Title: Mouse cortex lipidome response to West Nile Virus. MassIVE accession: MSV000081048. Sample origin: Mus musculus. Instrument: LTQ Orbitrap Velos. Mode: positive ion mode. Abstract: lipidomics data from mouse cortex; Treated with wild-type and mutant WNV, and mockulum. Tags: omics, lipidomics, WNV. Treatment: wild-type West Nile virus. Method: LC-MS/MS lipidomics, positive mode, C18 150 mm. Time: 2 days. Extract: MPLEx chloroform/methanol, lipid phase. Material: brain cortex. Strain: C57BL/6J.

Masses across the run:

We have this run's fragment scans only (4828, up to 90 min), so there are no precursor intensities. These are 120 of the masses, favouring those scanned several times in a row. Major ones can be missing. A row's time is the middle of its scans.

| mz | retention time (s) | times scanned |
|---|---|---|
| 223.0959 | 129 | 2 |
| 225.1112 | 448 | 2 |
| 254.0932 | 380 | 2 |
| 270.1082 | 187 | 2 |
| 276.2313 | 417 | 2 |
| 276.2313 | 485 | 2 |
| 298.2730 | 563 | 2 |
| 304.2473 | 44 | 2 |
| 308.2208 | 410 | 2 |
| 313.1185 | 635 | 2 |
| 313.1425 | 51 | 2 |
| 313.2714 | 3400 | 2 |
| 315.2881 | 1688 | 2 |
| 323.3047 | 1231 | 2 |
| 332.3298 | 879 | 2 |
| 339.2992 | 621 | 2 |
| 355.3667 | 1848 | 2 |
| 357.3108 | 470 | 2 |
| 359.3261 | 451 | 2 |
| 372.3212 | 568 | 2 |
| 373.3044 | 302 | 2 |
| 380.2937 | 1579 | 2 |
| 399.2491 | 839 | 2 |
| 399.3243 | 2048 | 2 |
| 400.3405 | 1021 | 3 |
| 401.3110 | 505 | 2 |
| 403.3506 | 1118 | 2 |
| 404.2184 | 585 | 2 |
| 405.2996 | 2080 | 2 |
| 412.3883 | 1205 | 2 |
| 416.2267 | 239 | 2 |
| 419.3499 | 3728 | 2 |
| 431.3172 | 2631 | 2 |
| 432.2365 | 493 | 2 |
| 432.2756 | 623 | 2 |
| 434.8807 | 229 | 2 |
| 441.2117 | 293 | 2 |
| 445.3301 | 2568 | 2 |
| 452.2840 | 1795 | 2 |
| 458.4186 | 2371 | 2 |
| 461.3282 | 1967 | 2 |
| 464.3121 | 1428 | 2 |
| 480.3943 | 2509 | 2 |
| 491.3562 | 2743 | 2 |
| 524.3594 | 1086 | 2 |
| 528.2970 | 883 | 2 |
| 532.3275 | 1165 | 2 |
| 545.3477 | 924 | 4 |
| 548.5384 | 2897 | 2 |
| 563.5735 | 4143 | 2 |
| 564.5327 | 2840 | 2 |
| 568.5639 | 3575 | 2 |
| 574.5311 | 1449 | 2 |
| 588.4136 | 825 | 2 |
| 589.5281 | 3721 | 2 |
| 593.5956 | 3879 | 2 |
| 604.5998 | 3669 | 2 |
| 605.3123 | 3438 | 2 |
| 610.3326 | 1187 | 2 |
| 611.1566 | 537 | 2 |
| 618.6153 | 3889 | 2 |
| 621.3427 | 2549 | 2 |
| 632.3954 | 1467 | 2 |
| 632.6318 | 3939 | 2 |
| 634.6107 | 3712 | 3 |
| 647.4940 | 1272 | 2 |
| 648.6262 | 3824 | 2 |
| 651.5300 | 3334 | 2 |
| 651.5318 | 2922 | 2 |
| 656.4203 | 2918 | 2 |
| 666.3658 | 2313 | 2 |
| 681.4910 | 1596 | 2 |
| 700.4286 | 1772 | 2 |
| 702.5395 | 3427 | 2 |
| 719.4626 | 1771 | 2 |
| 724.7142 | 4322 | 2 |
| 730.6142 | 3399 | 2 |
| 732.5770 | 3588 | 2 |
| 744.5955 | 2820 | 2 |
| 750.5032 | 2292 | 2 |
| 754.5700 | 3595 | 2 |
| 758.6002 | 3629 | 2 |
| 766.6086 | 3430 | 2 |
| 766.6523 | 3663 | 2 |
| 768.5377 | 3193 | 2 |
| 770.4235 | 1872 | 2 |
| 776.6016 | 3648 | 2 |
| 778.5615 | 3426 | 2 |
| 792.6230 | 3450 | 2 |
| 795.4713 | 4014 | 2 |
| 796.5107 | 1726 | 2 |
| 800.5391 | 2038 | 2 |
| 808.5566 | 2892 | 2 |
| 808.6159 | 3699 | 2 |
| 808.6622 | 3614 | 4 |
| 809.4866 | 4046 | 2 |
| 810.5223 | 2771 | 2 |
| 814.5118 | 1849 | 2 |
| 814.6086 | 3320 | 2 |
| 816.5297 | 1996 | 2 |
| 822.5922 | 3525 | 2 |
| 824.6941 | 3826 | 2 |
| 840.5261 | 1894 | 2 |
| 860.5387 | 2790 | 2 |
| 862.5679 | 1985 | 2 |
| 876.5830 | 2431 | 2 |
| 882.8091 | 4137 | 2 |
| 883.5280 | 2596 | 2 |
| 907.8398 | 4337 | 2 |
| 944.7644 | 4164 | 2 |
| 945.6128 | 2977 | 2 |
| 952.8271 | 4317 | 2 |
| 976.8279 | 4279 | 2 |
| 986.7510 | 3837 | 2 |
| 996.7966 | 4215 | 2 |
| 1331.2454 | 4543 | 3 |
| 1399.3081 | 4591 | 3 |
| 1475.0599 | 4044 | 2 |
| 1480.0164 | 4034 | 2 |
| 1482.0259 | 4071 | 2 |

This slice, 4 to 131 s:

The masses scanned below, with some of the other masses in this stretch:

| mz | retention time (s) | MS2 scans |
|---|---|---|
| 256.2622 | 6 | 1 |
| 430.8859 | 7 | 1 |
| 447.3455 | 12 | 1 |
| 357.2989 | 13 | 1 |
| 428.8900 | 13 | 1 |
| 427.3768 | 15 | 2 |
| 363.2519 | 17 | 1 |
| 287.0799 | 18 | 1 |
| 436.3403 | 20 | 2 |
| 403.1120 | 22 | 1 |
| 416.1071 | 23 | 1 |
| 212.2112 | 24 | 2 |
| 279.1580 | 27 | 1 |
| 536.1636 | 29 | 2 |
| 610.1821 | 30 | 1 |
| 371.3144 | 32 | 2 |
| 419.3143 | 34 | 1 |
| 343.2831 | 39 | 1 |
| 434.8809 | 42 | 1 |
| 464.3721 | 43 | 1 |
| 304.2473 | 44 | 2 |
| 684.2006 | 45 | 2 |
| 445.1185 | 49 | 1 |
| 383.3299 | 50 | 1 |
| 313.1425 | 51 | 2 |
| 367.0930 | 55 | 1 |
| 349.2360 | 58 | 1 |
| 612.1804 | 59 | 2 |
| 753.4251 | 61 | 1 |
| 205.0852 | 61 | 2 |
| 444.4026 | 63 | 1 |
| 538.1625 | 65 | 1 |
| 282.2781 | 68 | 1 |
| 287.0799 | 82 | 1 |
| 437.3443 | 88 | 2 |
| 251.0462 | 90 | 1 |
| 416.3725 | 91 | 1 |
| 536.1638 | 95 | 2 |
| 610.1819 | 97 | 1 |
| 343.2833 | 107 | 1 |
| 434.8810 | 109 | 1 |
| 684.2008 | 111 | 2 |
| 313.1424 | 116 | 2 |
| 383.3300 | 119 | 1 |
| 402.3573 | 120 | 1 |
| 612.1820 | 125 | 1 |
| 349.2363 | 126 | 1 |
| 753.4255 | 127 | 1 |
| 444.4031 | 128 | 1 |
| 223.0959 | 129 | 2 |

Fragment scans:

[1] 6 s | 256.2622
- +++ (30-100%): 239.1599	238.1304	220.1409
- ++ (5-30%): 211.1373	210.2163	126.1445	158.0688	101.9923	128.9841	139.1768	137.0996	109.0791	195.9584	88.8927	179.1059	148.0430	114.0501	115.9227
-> Ion formula probably C16H34NO+.

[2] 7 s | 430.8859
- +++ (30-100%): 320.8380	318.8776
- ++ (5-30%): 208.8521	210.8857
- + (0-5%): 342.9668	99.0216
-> Reads as inorganic or metal-containing ion. A better scan would help confirm this. Estimated probability 0.78.

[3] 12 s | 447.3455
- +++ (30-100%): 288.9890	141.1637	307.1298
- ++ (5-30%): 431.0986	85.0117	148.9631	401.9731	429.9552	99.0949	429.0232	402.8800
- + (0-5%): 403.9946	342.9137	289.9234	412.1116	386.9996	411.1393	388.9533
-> Ion formula probably C28H47O4+. Much of the strong signal is not assigned to this ion.

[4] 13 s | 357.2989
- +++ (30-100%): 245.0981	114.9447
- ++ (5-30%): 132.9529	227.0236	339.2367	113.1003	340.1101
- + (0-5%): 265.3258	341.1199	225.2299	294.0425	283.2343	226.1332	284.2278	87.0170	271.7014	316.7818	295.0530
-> Ion formula probably C21H41O4+. A better scan would help confirm this. Much of the strong signal is not assigned to this ion.

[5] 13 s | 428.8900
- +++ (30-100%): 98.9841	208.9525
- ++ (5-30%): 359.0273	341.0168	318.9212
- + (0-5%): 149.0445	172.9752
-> [M+H]+ of C9H15Cl6O4P; probably Tris(1,3-dichloro-2-propyl) phosphate, O=P(OC(CCl)CCl)(OC(CCl)CCl)OC(CCl)CCl or a near isomer. Estimated probability 0.77.
Possible structures for C9H15Cl6O4P [M+H]+ (probability): Tris(1,3-dichloro-2-propyl) phosphate, O=P(OC(CCl)CCl)(OC(CCl)CCl)OC(CCl)CCl (0.40) | not listed (0.60)
Annotated peaks: 208.9525 C3H8Cl2O4P+

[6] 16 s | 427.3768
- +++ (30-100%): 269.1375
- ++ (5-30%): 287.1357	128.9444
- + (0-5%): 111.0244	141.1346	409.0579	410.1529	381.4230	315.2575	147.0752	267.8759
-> The ion is C26H51O4+. A better scan would help confirm this. Much of the strong signal is not assigned to this ion.

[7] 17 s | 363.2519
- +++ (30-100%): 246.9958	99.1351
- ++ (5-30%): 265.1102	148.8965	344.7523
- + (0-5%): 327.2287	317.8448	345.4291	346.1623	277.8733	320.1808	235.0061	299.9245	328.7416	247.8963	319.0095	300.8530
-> Ion formula probably C22H35O4+. A better scan would help confirm this. Much of the strong signal is not assigned to this ion.

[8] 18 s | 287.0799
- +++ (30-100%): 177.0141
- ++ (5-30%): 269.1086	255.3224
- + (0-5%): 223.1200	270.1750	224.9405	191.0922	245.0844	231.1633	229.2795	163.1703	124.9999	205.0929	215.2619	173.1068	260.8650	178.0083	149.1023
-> Ion formula probably C10H15N4O4S+. A better scan would help confirm this. Much of the strong signal is not assigned to this ion.

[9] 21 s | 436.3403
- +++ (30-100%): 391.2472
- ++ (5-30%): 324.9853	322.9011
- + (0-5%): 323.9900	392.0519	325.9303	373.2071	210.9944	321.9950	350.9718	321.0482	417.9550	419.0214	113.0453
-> Ion formula probably C26H46NO4+. A better scan would help confirm this. Much of the strong signal is not assigned to this ion.

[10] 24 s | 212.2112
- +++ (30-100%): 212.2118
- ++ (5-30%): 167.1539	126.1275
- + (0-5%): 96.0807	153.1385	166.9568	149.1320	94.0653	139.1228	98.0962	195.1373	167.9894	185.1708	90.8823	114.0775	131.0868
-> Ion C12H26N3+, likely [M+H]+ of C12H25N3; structure open. Estimated probability 0.94.
Annotated peaks: 96.0807 C6H10N+ (C6H16N2 lost) | 126.1275 C8H16N+ (C4H10N2 lost) | 153.1385 C9H17N2+ (C3H9N lost) | 167.1539 C10H19N2+ (C2H7N lost) | 212.2118 C12H26N3+ precursor

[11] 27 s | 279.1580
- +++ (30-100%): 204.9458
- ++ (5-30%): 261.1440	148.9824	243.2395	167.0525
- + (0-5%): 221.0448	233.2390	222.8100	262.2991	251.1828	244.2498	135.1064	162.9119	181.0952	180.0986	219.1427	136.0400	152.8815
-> Ion formula probably C16H23O4+. Much of the strong signal is not assigned to this ion.

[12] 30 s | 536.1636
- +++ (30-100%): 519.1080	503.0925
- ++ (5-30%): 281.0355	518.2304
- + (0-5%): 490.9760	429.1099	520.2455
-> Reads as siloxane background ion. A better scan would help confirm this. Estimated probability 0.93.

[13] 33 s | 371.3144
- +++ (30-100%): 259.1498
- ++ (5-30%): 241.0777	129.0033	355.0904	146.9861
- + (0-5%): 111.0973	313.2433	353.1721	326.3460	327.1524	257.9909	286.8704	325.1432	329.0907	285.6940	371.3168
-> The ion is C22H43O4+. A better scan would help confirm this. Much of the strong signal is not assigned to this ion.

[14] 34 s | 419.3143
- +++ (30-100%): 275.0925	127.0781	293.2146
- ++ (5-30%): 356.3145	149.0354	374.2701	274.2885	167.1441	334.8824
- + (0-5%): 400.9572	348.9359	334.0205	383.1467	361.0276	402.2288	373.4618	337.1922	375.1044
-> Ion formula probably C26H43O4+. A better scan would help confirm this. Much of the strong signal is not assigned to this ion.

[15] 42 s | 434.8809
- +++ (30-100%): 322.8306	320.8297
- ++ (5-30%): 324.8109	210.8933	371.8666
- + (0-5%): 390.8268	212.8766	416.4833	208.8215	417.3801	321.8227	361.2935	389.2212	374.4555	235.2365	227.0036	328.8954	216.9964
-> Reads as inorganic or metal-containing ion. Estimated probability 0.65.

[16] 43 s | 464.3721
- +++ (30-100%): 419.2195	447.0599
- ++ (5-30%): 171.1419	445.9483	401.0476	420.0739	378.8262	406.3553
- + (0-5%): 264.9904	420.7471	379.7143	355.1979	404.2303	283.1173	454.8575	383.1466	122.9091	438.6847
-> Ion formula probably C28H50NO4+. Much of the strong signal is not assigned to this ion.

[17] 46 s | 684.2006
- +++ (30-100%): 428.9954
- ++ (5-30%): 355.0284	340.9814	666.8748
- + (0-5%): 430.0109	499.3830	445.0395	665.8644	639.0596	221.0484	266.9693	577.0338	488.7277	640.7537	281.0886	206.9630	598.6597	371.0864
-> Reads as siloxane background ion. A better scan would help confirm this. Estimated probability 0.93.

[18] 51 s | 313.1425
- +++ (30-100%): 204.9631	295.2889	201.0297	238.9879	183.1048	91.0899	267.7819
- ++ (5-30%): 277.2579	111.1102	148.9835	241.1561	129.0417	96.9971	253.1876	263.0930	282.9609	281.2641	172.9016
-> Ion formula probably C19H21O4+. A better scan would help confirm this.

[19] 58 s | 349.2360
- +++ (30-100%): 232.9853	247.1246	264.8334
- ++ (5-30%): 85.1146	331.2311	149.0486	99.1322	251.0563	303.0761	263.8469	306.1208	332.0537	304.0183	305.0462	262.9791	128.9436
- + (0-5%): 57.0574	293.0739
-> Ion formula probably C21H33O4+. A better scan would help confirm this. Much of the strong signal is not assigned to this ion.

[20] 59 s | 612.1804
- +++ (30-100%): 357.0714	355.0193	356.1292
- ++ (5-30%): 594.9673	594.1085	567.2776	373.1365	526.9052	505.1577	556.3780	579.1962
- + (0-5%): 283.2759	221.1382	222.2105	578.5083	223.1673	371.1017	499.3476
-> Reads as siloxane background ion. A better scan would help confirm this. Estimated probability 0.93.

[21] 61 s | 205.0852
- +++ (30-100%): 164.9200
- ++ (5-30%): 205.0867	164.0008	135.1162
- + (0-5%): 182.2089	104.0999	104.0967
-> Reads as inorganic or metal-containing ion. A better scan would help confirm this. Estimated probability 0.78.

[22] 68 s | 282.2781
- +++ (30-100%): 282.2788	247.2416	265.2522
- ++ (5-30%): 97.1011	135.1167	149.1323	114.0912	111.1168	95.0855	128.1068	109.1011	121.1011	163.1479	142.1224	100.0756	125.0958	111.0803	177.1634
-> A weak lead: FA 18:1 amide, C18H35NO, [M+H]+. Estimated probability 0.53.
Annotated peaks: 95.0855 C7H11+ (C11H25NO lost) | 97.1011 C7H13+ (C11H23NO lost) | 100.0756 C5H10NO+ (C13H26 lost) | 109.1011 C8H13+ (C10H23NO lost) | 111.0803 C7H11O+ (C11H25N lost) | 111.1168 C8H15+ (C10H21NO lost) | 114.0912 C6H12NO+ (C12H24 lost) | 121.1011 C9H13+ | 125.0958 C8H13O+ (C10H23N lost) | 128.1068 C7H14NO+ (C11H22 lost) | 135.1167 C10H15+ | 142.1224 C8H16NO+ (C10H20 lost) | 149.1323 C11H17+ | 247.2416 C18H31+ (H2O + NH3 lost) | 265.2522 C18H33O+ (NH3 lost) | 282.2788 C18H36NO+ precursor

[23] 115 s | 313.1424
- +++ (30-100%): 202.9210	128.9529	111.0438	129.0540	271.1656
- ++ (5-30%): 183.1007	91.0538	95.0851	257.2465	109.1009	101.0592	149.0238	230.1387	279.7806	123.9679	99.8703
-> Ion formula probably C19H21O4+. A better scan would help confirm this.

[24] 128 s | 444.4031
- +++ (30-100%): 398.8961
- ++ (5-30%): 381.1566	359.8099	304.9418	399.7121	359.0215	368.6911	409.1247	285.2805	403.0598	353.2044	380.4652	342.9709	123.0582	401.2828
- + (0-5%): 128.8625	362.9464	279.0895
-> Ion formula probably C26H54NO4+. Much of the strong signal is not assigned to this ion.

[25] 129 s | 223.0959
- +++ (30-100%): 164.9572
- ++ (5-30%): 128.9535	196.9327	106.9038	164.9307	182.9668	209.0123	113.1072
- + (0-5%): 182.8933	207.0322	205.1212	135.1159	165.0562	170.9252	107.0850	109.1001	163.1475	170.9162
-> Ion formula probably C12H15O4+. This ion alone may not settle the call. Much of the strong signal is not assigned to this ion.

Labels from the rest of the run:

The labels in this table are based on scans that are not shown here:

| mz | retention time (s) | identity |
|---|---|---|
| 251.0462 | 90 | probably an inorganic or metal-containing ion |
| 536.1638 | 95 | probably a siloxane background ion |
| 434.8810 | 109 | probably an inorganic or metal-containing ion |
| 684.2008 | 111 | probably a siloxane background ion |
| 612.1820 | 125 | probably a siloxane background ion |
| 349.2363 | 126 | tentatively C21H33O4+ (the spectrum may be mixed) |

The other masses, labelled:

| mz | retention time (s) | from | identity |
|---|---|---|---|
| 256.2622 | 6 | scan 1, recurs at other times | tentatively C16H34NO+ (perhaps background, or a peak's tail) |
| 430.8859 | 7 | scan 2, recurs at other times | probably an inorganic or metal-containing ion (perhaps background, or a peak's tail) |
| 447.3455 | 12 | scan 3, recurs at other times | tentatively C28H47O4+ (the spectrum may be mixed) (perhaps background, or a peak's tail) |
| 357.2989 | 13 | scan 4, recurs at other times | tentatively C21H41O4+ (the spectrum may be mixed) (perhaps background, or a peak's tail) |
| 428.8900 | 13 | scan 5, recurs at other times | likely Tris(1,3-dichloro-2-propyl) phosphate or an isomer, C9H15Cl6O4P [M+H]+, usually a lab contaminant (perhaps background, or a peak's tail) |
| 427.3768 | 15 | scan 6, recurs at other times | probably C26H51O4+ (the spectrum may be mixed) (perhaps background, or a peak's tail) |
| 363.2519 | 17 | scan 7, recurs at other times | tentatively C22H35O4+ (the spectrum may be mixed) (perhaps background, or a peak's tail) |
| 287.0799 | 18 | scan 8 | tentatively C10H15N4O4S+ (the spectrum may be mixed) |
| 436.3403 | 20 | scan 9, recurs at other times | tentatively C26H46NO4+ (the spectrum may be mixed) (perhaps background, or a peak's tail) |
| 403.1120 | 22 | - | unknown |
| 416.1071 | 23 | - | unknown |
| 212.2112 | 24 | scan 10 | probably C12H25N3 [M+H]+ |
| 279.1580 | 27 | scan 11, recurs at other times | tentatively C16H23O4+ (the spectrum may be mixed) (perhaps background, or a peak's tail) |
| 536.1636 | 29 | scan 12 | probably a siloxane background ion |
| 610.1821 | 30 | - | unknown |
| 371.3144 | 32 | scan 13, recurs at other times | probably C22H43O4+ (the spectrum may be mixed) (perhaps background, or a peak's tail) |
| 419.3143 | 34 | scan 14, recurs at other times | tentatively C26H43O4+ (the spectrum may be mixed) (perhaps background, or a peak's tail) |
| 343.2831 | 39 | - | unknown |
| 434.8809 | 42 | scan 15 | probably an inorganic or metal-containing ion |
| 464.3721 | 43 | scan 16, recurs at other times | tentatively C28H50NO4+ (the spectrum may be mixed) (perhaps background, or a peak's tail) |
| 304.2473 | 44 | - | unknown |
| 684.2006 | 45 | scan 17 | probably a siloxane background ion |
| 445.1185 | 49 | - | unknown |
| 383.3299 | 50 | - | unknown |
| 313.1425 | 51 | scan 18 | tentatively C19H21O4+ |
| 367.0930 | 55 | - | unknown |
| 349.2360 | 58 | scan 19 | tentatively C21H33O4+ (the spectrum may be mixed) |
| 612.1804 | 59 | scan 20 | probably a siloxane background ion |
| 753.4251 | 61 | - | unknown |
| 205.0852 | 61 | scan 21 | probably an inorganic or metal-containing ion |
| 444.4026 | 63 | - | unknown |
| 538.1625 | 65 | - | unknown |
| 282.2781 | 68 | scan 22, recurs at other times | tentatively FA 18:1 amide, C18H35NO [M+H]+, usually a lab contaminant (perhaps background, or a peak's tail) |
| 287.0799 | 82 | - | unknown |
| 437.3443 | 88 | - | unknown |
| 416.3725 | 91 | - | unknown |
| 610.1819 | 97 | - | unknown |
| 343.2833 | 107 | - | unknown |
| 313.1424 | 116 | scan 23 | tentatively C19H21O4+ |
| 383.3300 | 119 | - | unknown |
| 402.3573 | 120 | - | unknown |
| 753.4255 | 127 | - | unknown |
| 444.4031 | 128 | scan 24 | tentatively C26H54NO4+ (the spectrum may be mixed) |
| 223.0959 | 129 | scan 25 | tentatively C12H15O4+ (the spectrum may be mixed) |